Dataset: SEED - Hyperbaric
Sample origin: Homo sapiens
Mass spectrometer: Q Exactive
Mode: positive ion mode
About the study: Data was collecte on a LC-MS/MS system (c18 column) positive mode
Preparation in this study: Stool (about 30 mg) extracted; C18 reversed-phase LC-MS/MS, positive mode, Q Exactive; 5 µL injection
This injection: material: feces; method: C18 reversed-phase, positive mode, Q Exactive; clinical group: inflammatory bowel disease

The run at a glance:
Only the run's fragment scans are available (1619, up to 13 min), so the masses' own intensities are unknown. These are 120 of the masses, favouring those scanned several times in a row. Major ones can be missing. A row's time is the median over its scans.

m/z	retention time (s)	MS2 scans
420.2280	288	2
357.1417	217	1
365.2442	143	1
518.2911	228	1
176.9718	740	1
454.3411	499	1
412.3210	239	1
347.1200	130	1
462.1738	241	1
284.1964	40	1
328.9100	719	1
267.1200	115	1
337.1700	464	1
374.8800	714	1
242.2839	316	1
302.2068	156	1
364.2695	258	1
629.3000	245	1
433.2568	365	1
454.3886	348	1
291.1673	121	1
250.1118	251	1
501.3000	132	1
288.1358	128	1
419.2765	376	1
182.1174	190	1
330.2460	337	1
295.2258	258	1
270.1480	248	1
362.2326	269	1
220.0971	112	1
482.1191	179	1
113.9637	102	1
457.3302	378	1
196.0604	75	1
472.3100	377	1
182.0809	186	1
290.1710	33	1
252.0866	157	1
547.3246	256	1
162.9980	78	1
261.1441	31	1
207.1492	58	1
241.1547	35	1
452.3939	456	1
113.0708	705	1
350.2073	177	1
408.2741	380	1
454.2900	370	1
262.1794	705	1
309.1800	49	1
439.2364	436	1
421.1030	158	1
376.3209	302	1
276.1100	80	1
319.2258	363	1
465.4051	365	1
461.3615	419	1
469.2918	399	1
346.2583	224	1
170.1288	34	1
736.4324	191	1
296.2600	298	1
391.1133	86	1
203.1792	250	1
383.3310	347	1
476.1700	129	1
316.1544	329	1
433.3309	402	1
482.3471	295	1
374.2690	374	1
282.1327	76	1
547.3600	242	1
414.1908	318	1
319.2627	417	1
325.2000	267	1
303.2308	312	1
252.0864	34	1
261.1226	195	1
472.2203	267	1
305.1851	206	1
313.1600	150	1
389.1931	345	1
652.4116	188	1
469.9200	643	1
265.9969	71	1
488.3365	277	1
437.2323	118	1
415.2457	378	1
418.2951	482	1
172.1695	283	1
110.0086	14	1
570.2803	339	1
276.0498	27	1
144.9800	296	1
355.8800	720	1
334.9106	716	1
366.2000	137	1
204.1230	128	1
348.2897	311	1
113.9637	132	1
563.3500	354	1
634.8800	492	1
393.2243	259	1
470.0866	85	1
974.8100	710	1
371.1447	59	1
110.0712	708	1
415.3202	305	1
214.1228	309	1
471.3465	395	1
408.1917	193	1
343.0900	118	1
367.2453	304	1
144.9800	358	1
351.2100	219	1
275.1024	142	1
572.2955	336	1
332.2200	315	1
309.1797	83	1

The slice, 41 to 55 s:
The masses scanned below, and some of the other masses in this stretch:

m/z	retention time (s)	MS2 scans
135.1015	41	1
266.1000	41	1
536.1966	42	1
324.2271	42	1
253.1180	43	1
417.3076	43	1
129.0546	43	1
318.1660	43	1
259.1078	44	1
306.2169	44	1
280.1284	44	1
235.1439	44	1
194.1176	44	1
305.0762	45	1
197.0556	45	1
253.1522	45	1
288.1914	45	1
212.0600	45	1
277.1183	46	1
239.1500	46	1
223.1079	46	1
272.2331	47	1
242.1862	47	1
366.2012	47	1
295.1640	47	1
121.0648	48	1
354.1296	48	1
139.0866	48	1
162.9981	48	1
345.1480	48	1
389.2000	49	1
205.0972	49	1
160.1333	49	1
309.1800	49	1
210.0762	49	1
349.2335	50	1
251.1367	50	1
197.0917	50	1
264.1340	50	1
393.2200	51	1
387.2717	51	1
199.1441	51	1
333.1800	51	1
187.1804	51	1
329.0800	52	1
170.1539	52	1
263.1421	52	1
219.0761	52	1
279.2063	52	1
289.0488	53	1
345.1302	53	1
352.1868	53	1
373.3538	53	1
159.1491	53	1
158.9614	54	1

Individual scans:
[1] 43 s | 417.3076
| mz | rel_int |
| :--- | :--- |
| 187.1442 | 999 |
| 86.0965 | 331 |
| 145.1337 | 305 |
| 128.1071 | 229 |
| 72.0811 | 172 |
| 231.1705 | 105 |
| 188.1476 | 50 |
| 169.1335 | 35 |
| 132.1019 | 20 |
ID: By mass alone: 145.1337 C7H17N2O+, 128.1071 C7H14NO+, 86.0965 C5H12N+, 72.0811 C4H10N+. Formula candidates: C20H41N4O5+, score 0.45. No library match.

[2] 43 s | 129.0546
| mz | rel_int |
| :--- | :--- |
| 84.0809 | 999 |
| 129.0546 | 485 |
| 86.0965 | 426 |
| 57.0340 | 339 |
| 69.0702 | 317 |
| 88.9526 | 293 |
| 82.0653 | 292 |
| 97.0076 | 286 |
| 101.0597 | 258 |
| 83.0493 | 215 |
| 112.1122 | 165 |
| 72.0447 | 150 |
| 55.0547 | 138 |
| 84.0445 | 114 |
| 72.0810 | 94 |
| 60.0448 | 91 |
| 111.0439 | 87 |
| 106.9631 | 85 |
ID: Neutral losses: CO to 101.0597, CH2O2 to 83.0493, C2H2O3 to 55.0547. By mass alone: 101.0597 C5H9O2+, 84.0445 C4H6NO+, 83.0493 C5H7O+, 72.0447 C3H6NO+, 69.0702 C5H9+, 60.0448 C2H6NO+, 57.0340 C3H5O+, 55.0547 C4H7+. Formula: undetermined. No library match.

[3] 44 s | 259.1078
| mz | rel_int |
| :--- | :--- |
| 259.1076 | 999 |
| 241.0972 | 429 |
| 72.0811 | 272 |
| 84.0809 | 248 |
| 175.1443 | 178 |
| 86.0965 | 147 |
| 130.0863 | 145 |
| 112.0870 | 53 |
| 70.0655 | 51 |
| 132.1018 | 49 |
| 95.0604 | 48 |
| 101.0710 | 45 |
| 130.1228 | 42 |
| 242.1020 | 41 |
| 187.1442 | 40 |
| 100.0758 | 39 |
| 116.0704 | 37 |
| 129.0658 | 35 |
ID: Composition C14H15N2O3+; not identified further. (p = 0.97).
Fragment ions:
  70.0655 C4H8N+
  72.0811 C4H10N+
  84.0809 C5H10N+
  95.0604 C5H7N2+
  100.0758 C5H10NO+
  101.0710 C4H9N2O+
  116.0704 C5H10NO2+
  129.0658 C5H9N2O2+
  241.0972 C14H13N2O2+
  259.1076 C14H15N2O3+ (precursor)

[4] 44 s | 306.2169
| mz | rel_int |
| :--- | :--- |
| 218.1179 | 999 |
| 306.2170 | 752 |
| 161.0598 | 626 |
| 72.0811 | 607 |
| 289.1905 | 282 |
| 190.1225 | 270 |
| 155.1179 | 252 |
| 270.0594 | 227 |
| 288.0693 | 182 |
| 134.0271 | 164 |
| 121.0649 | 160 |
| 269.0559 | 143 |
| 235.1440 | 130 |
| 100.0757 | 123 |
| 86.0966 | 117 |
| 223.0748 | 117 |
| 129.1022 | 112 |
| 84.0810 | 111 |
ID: Likely formula C17H27N3O2 ([M+H]+, ion C17H28N3O2+). (p = 0.77).
Possible structures for C17H27N3O2 [M+H]+ (probability):
  COc1ccc(C=CC(=O)NCCCNCCCCN)cc1 (23%)
  COc1ccc(C2CC(O)=NCCCNCCCCN2)cc1 (in silico) (10%)
  4-(4-methoxyphenyl)-1,5,9-triazacyclotridecan-2-one, COc1ccc(C2CC(=O)NCCCCNCCCN2)cc1 (5%)
  something else (62%)
Fragment ions:
  72.0811 C4H10N+
  84.0810 C5H10N+
  86.0966 C5H12N+
  100.0757 C5H10NO+
  121.0649 C8H9O+
  129.1022 C6H13N2O+
  155.1179 C8H15N2O+
  161.0598 C10H9O2+
  190.1225 C12H16NO+
  218.1179 C13H16NO2+
  235.1440 C13H19N2O2+
  289.1905 C17H25N2O2+
  306.2170 C17H28N3O2+ (precursor)

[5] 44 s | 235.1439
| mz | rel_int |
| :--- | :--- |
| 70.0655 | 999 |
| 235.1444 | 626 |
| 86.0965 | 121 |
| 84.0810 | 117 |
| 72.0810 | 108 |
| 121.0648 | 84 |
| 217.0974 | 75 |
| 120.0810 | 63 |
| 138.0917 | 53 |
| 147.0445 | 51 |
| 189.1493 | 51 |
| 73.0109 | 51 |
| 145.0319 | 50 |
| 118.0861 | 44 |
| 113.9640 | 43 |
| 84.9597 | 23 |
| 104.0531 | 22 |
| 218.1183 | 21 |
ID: Likely formula C13H18N2O2 ([M+H]+, ion C13H19N2O2+). (p = 0.80). Class: Carboxylic acids and derivatives.
Fragment ions:
  70.0655 C4H8N+
  72.0810 C4H10N+
  84.0810 C5H10N+
  86.0965 C5H12N+
  118.0861 C5H12NO2+
  120.0810 C8H10N+
  121.0648 C8H9O+
  138.0917 C8H12NO+
  147.0445 C9H7O2+
  235.1444 C13H19N2O2+ (precursor)

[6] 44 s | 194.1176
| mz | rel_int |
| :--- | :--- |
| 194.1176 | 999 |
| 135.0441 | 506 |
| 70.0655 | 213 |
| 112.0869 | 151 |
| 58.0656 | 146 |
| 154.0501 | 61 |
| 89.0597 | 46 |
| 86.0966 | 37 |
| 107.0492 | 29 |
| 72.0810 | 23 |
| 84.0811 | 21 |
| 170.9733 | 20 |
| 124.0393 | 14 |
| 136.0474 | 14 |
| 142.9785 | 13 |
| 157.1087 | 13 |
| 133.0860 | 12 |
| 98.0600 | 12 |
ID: Composition C11H16NO2+; not identified further. (p = 0.98).
Fragment ions:
  58.0656 C3H8N+
  70.0655 C4H8N+
  72.0810 C4H10N+
  84.0811 C5H10N+
  86.0966 C5H12N+
  107.0492 C7H7O+
  135.0441 C8H7O2+
  194.1176 C11H16NO2+ (precursor)

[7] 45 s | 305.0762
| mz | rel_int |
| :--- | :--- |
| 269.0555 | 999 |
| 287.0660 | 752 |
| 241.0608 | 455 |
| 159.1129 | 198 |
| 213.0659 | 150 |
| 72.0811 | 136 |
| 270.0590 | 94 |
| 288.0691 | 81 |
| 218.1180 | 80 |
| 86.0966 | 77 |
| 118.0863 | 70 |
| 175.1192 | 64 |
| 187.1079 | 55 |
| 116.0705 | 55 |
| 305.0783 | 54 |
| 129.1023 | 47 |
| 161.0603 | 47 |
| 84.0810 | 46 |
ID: Likely formula C14H12N2O6 ([M+H]+, ion C14H13N2O6+). (p = 0.96).
Possible structures for C14H12N2O6 [M+H]+ (probability):
  O=C(O)C1Cc2cc3c(cc2NC1=O)NC(=O)C(C(=O)O)C3 (10%)
  something else (90%)
Fragment ions:
  161.0603 C10H9O2+
  213.0659 C12H9N2O2+
  241.0608 C13H9N2O3+
  269.0555 C14H9N2O4+
  287.0660 C14H11N2O5+
  305.0783 C14H13N2O6+ (precursor)

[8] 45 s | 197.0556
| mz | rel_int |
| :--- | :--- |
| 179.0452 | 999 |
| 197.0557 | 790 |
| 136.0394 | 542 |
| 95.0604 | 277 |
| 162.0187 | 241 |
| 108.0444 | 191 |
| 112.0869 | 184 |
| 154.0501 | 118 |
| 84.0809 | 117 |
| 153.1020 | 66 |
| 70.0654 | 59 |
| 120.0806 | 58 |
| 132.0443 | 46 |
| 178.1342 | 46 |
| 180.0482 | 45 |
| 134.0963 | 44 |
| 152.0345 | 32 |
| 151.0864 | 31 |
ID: Composition C8H9N2O4+; not identified further. (p = 0.99).
Fragment ions:
  95.0604 C5H7N2+
  108.0444 C6H6NO+
  136.0394 C7H6NO2+
  154.0501 C7H8NO3+
  179.0452 C8H7N2O3+
  197.0557 C8H9N2O4+ (precursor)

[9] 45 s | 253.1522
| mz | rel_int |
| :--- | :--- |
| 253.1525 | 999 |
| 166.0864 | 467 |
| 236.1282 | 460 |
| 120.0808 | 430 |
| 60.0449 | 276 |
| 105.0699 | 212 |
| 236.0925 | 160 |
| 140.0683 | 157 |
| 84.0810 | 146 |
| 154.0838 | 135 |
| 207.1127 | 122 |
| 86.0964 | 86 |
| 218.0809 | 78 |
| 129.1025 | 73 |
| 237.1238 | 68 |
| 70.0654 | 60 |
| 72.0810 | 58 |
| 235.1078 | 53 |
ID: Ion formula probably C11H22N2NaO3+. (p = 0.74).
Fragment ions:
  60.0449 C2H6NO+
  70.0654 C4H8N+
  72.0810 C4H10N+
  84.0810 C5H10N+
  86.0964 C5H12N+
  105.0699 C8H9+
  120.0808 C8H10N+
  129.1025 C6H13N2O+
  140.0683 C5H11NNaO2+
  154.0838 C6H13NNaO2+
  166.0864 C9H12NO2+
  253.1525 C11H22N2NaO3+ (precursor)

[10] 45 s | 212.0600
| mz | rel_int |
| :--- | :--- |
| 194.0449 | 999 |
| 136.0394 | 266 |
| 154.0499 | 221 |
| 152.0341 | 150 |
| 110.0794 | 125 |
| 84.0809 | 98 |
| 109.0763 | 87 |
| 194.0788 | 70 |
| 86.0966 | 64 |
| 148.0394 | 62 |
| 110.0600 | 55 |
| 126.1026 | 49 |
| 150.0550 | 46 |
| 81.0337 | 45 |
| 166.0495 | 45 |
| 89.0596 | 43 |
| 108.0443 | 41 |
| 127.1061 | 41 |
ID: By mass alone: 110.0600 C6H8NO+, 109.0763 C6H9N2+, 86.0966 C5H12N+, 84.0809 C5H10N+. Formula: undetermined. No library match.

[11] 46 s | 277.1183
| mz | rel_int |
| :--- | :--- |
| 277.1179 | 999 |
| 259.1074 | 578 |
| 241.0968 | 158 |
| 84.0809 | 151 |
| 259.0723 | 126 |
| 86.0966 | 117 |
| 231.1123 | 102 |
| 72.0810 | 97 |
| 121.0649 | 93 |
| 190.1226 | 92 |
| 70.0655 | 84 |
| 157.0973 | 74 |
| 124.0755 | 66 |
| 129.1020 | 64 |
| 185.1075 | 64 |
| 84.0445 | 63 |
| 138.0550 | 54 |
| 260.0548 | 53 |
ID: Composition C14H17N2O4+; not identified further. (p = 0.98).
Fragment ions:
  70.0655 C4H8N+
  72.0810 C4H10N+
  84.0445 C4H6NO+
  84.0809 C5H10N+
  86.0966 C5H12N+
  121.0649 C8H9O+
  124.0755 C7H10NO+
  129.1020 C6H13N2O+
  138.0550 C7H8NO2+
  157.0973 C7H13N2O2+
  185.1075 C12H13N2+
  190.1226 C12H16NO+
  231.1123 C13H15N2O2+
  241.0968 C14H13N2O2+
  259.1074 C14H15N2O3+
  277.1179 C14H17N2O4+ (precursor)

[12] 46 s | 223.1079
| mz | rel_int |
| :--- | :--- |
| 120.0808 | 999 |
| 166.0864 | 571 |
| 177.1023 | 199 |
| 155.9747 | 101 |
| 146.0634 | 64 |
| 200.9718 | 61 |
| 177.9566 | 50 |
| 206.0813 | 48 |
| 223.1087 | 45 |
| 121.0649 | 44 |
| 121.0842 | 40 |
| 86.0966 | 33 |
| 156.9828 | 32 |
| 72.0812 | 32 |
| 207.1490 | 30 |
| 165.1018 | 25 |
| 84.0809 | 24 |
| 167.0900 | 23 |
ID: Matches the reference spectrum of Glycyl-L-phenylalanine. Formula C11H14N2O3, ion [M+H]+, structure NCC(=O)NC(Cc1ccccc1)C(=O)O. Belongs to Organic acids and derivatives > Carboxylic acids and derivatives.
Fragment ions:
  72.0812 C4H10N+
  84.0809 C5H10N+
  86.0966 C5H12N+
  120.0808 C8H10N+ phenylalanine immonium
  121.0649 C8H9O+
  166.0864 C9H12NO2+ (*NC(Cc1ccccc1)C(=O)O)
  177.1023 C10H13N2O+
  206.0813 C11H12NO3+
  223.1087 C11H15N2O3+ (precursor)

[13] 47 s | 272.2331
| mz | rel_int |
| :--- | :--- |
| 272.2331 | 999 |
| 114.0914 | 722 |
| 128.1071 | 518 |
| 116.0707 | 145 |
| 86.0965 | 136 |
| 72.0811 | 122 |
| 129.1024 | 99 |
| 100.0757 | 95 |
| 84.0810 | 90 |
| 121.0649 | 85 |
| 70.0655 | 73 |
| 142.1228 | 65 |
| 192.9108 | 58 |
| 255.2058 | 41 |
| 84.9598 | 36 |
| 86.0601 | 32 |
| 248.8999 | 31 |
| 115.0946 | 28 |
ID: Composition C14H30N3O2+; not identified further. (p = 0.98).
Fragment ions:
  70.0655 C4H8N+
  72.0811 C4H10N+
  84.0810 C5H10N+
  86.0601 C4H8NO+
  86.0965 C5H12N+
  100.0757 C5H10NO+
  114.0914 C6H12NO+
  116.0707 C5H10NO2+
  121.0649 C8H9O+
  128.1071 C7H14NO+
  129.1024 C6H13N2O+
  142.1228 C8H16NO+
  255.2058 C14H27N2O2+
  272.2331 C14H30N3O2+ (precursor)

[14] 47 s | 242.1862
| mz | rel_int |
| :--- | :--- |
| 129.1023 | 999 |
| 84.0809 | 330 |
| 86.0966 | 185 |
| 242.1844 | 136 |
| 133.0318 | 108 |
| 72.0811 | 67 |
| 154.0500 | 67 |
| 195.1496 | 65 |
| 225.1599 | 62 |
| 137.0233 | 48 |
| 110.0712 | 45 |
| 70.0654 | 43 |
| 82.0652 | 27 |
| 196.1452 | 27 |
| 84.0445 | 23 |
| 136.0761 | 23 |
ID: Composition C12H24N3O2+; not identified further. (p = 0.98). Class: Carboxylic acids and derivatives.
Possible structures (probability):
  isoleucyl-lysine, CCC(C)C(N)C(=O)NC(CCCCN)C(=O)O as [M+H-H2O]+ (5%)
  3-(4-aminobutyl)-6-(2-methylpropyl)piperazine-2,5-dione, CC(C)CC1NC(=O)C(CCCCN)NC1=O as [M+H]+ (5%)
  something else (90%)
Fragment ions:
  70.0654 C4H8N+
  72.0811 C4H10N+
  84.0809 C5H10N+
  86.0966 C5H12N+
  110.0712 C5H8N3+
  129.1023 C6H13N2O+
  195.1496 C11H19N2O+
  225.1599 C12H21N2O2+
  242.1844 C12H24N3O2+ (precursor)

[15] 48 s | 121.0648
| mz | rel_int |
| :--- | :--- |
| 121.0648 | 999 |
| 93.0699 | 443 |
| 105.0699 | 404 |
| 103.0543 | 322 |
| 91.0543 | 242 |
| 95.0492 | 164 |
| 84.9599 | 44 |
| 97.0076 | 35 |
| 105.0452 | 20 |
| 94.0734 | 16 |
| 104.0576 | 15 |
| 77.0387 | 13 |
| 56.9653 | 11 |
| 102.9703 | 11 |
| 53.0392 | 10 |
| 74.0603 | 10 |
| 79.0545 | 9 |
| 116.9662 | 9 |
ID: Composition C8H9O+; not identified further. (p = 1.00).
Fragment ions:
  91.0543 C7H7+
  93.0699 C7H9+
  95.0492 C6H7O+
  103.0543 C8H7+
  121.0648 C8H9O+ (precursor)

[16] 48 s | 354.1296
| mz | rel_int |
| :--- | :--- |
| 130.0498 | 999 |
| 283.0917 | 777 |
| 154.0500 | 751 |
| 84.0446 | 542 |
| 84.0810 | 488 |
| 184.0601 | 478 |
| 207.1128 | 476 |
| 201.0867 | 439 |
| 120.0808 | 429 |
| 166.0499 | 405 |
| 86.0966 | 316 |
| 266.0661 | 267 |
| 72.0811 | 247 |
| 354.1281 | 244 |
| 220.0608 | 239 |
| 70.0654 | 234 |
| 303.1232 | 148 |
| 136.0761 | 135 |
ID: Ion formula probably C15H20N3O7+. (p = 0.53).
Fragment ions:
  70.0654 C4H8N+
  72.0811 C4H10N+
  84.0446 C4H6NO+
  84.0810 C5H10N+
  86.0966 C5H12N+
  120.0808 C8H10N+
  130.0498 C5H8NO3+
  136.0761 C8H10NO+
  154.0500 C7H8NO3+
  166.0499 C8H8NO3+
  184.0601 C8H10NO4+
  201.0867 C8H13N2O4+
  207.1128 C11H15N2O2+
  220.0608 C11H10NO4+
  266.0661 C12H12NO6+
  283.0917 C12H15N2O6+
  354.1281 C15H20N3O7+ (precursor)

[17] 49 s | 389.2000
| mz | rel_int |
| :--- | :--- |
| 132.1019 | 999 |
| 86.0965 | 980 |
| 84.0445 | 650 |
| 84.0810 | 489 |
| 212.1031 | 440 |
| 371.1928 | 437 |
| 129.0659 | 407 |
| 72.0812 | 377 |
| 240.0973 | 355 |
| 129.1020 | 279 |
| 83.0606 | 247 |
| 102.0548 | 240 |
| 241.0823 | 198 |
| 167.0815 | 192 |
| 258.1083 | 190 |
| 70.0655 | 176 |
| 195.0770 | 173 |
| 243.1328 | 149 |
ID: By mass alone: 167.0815 C8H11N2O2+, 132.1019 C6H14NO2+, 129.0659 C5H9N2O2+, 102.0548 C4H8NO2+, 86.0965 C5H12N+, 84.0810 C5H10N+, 84.0445 C4H6NO+, 83.0606 C4H7N2+, 72.0812 C4H10N+, 70.0655 C4H8N+. Formula candidates: C14H30N4NaO7+, score 0.13. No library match.

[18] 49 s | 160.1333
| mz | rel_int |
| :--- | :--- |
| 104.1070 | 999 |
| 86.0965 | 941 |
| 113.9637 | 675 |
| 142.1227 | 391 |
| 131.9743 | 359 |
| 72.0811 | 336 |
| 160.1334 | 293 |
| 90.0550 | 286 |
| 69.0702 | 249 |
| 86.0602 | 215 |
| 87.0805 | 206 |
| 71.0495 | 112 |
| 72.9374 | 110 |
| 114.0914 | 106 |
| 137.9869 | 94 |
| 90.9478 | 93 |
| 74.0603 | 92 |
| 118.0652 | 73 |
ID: Composition C8H18NO2+; not identified further. (p = 1.00).
Fragment ions:
  69.0702 C5H9+
  71.0495 C4H7O+
  72.0811 C4H10N+
  74.0603 C3H8NO+
  86.0602 C4H8NO+
  86.0965 C5H12N+
  87.0805 C5H11O+
  90.0550 C3H8NO2+
  104.1070 C5H14NO+
  114.0914 C6H12NO+
  142.1227 C8H16NO+
  160.1334 C8H18NO2+ (precursor)

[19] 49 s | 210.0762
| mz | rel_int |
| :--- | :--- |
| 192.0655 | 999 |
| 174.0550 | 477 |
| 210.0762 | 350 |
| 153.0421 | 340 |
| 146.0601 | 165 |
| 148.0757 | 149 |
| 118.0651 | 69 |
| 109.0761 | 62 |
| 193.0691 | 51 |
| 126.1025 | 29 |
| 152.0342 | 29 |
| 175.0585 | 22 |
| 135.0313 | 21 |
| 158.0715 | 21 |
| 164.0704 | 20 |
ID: Composition C10H12NO4+; not identified further. (p = 1.00).
Fragment ions:
  118.0651 C8H8N+
  146.0601 C9H8NO+
  148.0757 C9H10NO+
  153.0421 C7H7NO3+•
  174.0550 C10H8NO2+
  192.0655 C10H10NO3+
  210.0762 C10H12NO4+ (precursor)

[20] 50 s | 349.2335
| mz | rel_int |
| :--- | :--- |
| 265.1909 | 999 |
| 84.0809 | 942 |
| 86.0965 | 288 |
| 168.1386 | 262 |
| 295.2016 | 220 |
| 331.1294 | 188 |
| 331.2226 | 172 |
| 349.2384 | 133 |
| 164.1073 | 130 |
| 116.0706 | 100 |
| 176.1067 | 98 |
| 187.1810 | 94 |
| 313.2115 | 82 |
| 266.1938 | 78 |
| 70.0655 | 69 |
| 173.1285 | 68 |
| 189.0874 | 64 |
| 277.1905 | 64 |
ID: Likely formula C16H32N2O6 ([M+H]+, ion C16H33N2O6+). (p = 0.83). Class: Organooxygen compounds.
Fragment ions:
  70.0655 C4H8N+
  84.0809 C5H10N+
  86.0965 C5H12N+
  116.0706 C5H10NO2+
  164.1073 C10H14NO+
  168.1386 C10H18NO+
  173.1285 C8H17N2O2+
  176.1067 C11H14NO+
  187.1810 C10H23N2O+
  189.0874 C7H13N2O4+
  265.1909 C15H25N2O2+
  277.1905 C16H25N2O2+
  295.2016 C16H27N2O3+
  313.2115 C16H29N2O4+
  331.2226 C16H31N2O5+

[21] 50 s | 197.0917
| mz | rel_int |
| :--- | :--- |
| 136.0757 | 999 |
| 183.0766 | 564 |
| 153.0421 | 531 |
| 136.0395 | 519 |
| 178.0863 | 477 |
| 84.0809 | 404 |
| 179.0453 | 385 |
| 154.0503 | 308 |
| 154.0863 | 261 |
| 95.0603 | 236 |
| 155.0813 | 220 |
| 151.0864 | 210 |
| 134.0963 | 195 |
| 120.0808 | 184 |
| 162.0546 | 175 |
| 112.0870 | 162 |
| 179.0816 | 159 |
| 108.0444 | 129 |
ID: Likely formula C9H12N2O3 ([M+H]+, ion C9H13N2O3+). (p = 0.82).
Possible structures for C9H12N2O3 [M+H]+ (probability):
  NCCOC(=O)c1cc(N)ccc1O (in silico) (10%)
  Nc1ccc(O)c(C(=O)NCCO)c1 (in silico) (9%)
  something else (81%)
Fragment ions:
  84.0809 C5H10N+
  95.0603 C5H7N2+
  108.0444 C6H6NO+
  120.0808 C8H10N+
  136.0395 C7H6NO2+
  136.0757 C8H10NO+
  151.0864 C8H11N2O+
  153.0421 C7H7NO3+•
  154.0503 C7H8NO3+
  154.0863 C8H12NO2+
  155.0813 C7H11N2O2+
  162.0546 C9H8NO2+
  179.0816 C9H11N2O2+
  183.0766 C8H11N2O3+

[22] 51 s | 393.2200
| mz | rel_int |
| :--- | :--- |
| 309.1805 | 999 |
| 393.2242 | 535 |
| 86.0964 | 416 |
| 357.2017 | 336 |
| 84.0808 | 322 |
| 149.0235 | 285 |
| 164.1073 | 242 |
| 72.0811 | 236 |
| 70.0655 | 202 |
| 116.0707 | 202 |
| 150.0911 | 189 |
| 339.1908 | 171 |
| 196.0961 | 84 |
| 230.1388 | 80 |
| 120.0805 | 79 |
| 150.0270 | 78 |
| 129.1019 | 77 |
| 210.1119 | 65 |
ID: By mass alone: 164.1073 C10H14NO+, 120.0805 C8H10N+, 116.0707 C5H10NO2+, 86.0964 C5H12N+, 84.0808 C5H10N+, 72.0811 C4H10N+, 70.0655 C4H8N+. Formula: undetermined. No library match.

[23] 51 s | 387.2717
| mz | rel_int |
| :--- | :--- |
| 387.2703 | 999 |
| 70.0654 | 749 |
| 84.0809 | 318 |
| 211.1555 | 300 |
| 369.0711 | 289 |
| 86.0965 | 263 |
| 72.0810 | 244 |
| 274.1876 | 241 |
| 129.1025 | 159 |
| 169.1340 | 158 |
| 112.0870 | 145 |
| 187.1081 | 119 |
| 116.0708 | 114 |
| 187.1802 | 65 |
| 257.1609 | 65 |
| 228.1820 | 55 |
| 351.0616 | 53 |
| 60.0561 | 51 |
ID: Likely formula C17H34N6O4 ([M+H]+, ion C17H35N6O4+). (p = 0.95). Class: Polypeptides.
Fragment ions:
  70.0654 C4H8N+
  72.0810 C4H10N+
  84.0809 C5H10N+
  86.0965 C5H12N+
  112.0870 C5H10N3+
  116.0708 C5H10NO2+
  129.1025 C6H13N2O+
  169.1340 C9H17N2O+
  187.1081 C8H15N2O3+
  187.1802 C10H23N2O+
  211.1555 C10H19N4O+
  228.1820 C10H22N5O+
  257.1609 C11H21N4O3+
  274.1876 C11H24N5O3+
  387.2703 C17H35N6O4+ (precursor)

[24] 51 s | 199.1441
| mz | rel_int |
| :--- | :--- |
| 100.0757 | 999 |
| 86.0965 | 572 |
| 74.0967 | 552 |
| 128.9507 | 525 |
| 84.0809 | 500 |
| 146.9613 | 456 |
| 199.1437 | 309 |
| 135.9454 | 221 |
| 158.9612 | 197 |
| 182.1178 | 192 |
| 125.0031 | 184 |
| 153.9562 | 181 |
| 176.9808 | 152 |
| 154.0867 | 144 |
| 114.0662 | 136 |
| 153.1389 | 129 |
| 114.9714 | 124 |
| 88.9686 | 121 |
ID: Composition C10H19N2O2+; not identified further. (p = 0.99).
Fragment ions:
  74.0967 C4H12N+
  84.0809 C5H10N+
  86.0965 C5H12N+
  100.0757 C5H10NO+
  153.1389 C9H17N2+
  154.0867 C8H12NO2+
  182.1178 C10H16NO2+
  199.1437 C10H19N2O2+ (precursor)

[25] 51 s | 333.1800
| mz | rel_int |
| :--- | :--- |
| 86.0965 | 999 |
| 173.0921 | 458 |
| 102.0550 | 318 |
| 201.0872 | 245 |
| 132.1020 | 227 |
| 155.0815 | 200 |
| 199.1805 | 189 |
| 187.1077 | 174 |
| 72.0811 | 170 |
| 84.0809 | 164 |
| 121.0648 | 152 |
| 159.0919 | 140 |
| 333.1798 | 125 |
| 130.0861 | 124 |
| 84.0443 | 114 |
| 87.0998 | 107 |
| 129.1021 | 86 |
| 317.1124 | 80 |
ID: By mass alone: 173.0921 C7H13N2O3+, 159.0919 C10H11N2+, 155.0815 C7H11N2O2+, 132.1020 C6H14NO2+, 130.0861 C6H12NO2+, 129.1021 C6H13N2O+, 121.0648 C8H9O+, 102.0550 C4H8NO2+, 86.0965 C5H12N+, 84.0809 C5H10N+, 84.0443 C4H6NO+, 72.0811 C4H10N+. Formula candidates: C18H25N2O4+, score 0.29. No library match.

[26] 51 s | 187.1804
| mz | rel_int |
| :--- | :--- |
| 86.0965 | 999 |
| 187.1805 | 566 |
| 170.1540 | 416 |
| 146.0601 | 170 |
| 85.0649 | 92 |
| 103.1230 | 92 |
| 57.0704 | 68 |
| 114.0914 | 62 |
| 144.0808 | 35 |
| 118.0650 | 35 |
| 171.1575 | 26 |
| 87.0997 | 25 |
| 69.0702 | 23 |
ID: Composition C10H23N2O+; not identified further. (p = 1.00). Class: Carboximidic acids and derivatives.
Fragment ions:
  57.0704 C4H9+
  85.0649 C5H9O+
  86.0965 C5H12N+
  103.1230 C5H15N2+
  114.0914 C6H12NO+
  170.1540 C10H20NO+
  187.1805 C10H23N2O+ (precursor)

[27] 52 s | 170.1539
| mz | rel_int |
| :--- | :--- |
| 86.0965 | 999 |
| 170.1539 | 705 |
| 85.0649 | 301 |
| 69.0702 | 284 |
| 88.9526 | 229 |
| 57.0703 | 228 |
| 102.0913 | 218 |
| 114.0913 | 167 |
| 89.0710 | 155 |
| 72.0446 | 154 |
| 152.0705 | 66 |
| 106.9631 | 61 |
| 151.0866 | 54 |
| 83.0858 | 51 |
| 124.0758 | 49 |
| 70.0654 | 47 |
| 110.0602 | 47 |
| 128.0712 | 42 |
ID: Composition C10H20NO+; not identified further. (p = 1.00).
Possible structures for C10H21NO2 [M+H-H2O]+ (probability):
  N-(4-hydroxypentyl)pentanamide, CCCCC(=O)NCCCC(C)O (17%)
  N-(3-hydroxypentyl)pentanamide, CCCCC(=O)NCCC(O)CC (4%)
  something else (79%)
Fragment ions:
  57.0703 C4H9+
  69.0702 C5H9+
  70.0654 C4H8N+
  72.0446 C3H6NO+
  83.0858 C6H11+
  85.0649 C5H9O+
  86.0965 C5H12N+
  102.0913 C5H12NO+
  114.0913 C6H12NO+
  170.1539 C10H20NO+ (precursor)

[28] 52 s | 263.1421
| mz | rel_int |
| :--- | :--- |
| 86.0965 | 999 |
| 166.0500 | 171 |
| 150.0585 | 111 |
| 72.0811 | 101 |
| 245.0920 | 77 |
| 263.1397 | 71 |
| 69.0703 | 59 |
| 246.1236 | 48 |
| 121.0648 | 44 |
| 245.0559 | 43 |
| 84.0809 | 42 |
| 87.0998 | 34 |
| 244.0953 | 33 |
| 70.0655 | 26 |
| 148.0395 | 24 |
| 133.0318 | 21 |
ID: Likely formula C11H22N2O3S ([M+H]+, ion C11H23N2O3S+). (p = 0.95). Class: Carboxylic acids and derivatives.
Fragment ions:
  69.0703 C5H9+
  72.0811 C4H10N+
  84.0809 C5H10N+
  86.0965 C5H12N+
  121.0648 C8H9O+
  150.0585 C5H12NO2S+
  263.1397 C11H23N2O3S+ (precursor)

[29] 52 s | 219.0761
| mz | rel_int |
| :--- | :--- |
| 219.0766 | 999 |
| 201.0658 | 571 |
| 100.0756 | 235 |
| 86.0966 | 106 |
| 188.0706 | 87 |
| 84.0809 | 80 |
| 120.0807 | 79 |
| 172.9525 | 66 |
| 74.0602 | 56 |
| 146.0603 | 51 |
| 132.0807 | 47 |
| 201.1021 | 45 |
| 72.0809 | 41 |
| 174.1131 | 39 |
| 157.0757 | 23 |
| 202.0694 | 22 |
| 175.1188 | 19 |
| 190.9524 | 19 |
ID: Likely formula C11H10N2O3 ([M+H]+, ion C11H11N2O3+). (p = 0.80).
Fragment ions:
  120.0807 C8H10N+
  132.0807 C9H10N+
  146.0603 C9H8NO+
  157.0757 C10H9N2+
  201.0658 C11H9N2O2+
  219.0766 C11H11N2O3+ (precursor)

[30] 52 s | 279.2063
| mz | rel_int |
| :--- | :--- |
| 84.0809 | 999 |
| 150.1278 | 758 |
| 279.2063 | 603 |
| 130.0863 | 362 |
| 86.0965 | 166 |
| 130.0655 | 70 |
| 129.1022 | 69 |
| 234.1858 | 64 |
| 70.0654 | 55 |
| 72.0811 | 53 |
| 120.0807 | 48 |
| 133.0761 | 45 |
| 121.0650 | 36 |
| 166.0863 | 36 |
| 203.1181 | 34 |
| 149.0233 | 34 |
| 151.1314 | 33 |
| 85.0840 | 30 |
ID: Composition C16H27N2O2+; not identified further. (p = 0.99). Class: Carboxylic acids and derivatives.
Fragment ions:
  70.0654 C4H8N+
  72.0811 C4H10N+
  84.0809 C5H10N+
  86.0965 C5H12N+
  120.0807 C8H10N+
  129.1022 C6H13N2O+
  130.0655 C9H8N+
  130.0863 C6H12NO2+
  133.0761 C8H9N2+
  150.1278 C10H16N+
  234.1858 C15H24NO+
  279.2063 C16H27N2O2+ (precursor)

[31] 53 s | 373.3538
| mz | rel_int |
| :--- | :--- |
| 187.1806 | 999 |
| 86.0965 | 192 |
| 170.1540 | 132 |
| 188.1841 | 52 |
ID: Composition C20H45N4O2+; not identified further. (p = 0.99).
Fragment ions:
  86.0965 C5H12N+
  170.1540 C10H20NO+
  187.1806 C10H23N2O+

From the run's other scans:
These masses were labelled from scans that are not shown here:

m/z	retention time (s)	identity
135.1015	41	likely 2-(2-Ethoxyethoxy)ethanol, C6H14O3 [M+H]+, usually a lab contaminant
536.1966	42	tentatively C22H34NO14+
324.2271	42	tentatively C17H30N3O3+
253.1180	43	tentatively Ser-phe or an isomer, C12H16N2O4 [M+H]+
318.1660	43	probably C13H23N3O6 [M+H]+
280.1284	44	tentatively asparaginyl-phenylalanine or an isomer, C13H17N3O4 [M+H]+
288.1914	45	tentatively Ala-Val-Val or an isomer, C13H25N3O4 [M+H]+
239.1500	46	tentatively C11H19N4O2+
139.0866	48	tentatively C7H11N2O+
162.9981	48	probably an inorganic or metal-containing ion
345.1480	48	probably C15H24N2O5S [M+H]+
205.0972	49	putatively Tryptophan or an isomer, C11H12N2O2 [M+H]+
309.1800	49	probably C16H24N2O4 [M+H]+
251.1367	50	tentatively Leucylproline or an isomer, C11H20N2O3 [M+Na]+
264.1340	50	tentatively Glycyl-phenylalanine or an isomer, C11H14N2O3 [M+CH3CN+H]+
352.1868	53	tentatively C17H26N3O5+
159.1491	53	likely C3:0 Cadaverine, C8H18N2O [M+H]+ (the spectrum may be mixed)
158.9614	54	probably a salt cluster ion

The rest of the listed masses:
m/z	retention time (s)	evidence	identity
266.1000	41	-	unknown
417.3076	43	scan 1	unknown
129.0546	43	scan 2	unknown
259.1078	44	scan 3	C14H15N2O3+
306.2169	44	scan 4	probably C17H27N3O2 [M+H]+
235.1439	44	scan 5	probably C13H18N2O2 [M+H]+
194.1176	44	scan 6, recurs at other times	C11H16NO2+ (perhaps background, or a peak's tail)
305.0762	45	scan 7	probably C14H12N2O6 [M+H]+
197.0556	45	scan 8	C8H9N2O4+
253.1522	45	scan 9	tentatively C11H22N2NaO3+
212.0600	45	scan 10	unknown
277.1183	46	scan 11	C14H17N2O4+
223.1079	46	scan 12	putatively Glycyl-L-phenylalanine, C11H14N2O3 [M+H]+
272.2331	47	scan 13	C14H30N3O2+
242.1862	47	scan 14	C12H24N3O2+
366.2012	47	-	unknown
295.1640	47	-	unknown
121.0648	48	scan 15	C8H9O+
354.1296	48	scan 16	tentatively C15H20N3O7+
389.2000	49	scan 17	unknown
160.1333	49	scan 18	C8H18NO2+
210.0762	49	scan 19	C10H12NO4+
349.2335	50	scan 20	probably C16H32N2O6 [M+H]+
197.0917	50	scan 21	probably C9H12N2O3 [M+H]+
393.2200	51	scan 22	unknown
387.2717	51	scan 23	probably C17H34N6O4 [M+H]+
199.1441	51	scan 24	C10H19N2O2+
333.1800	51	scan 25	unknown
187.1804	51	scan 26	C10H23N2O+
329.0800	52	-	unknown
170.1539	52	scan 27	C10H20NO+
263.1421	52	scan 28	probably C11H22N2O3S [M+H]+
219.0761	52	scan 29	probably C11H10N2O3 [M+H]+
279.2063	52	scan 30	C16H27N2O2+
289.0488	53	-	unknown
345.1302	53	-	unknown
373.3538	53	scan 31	C20H45N4O2+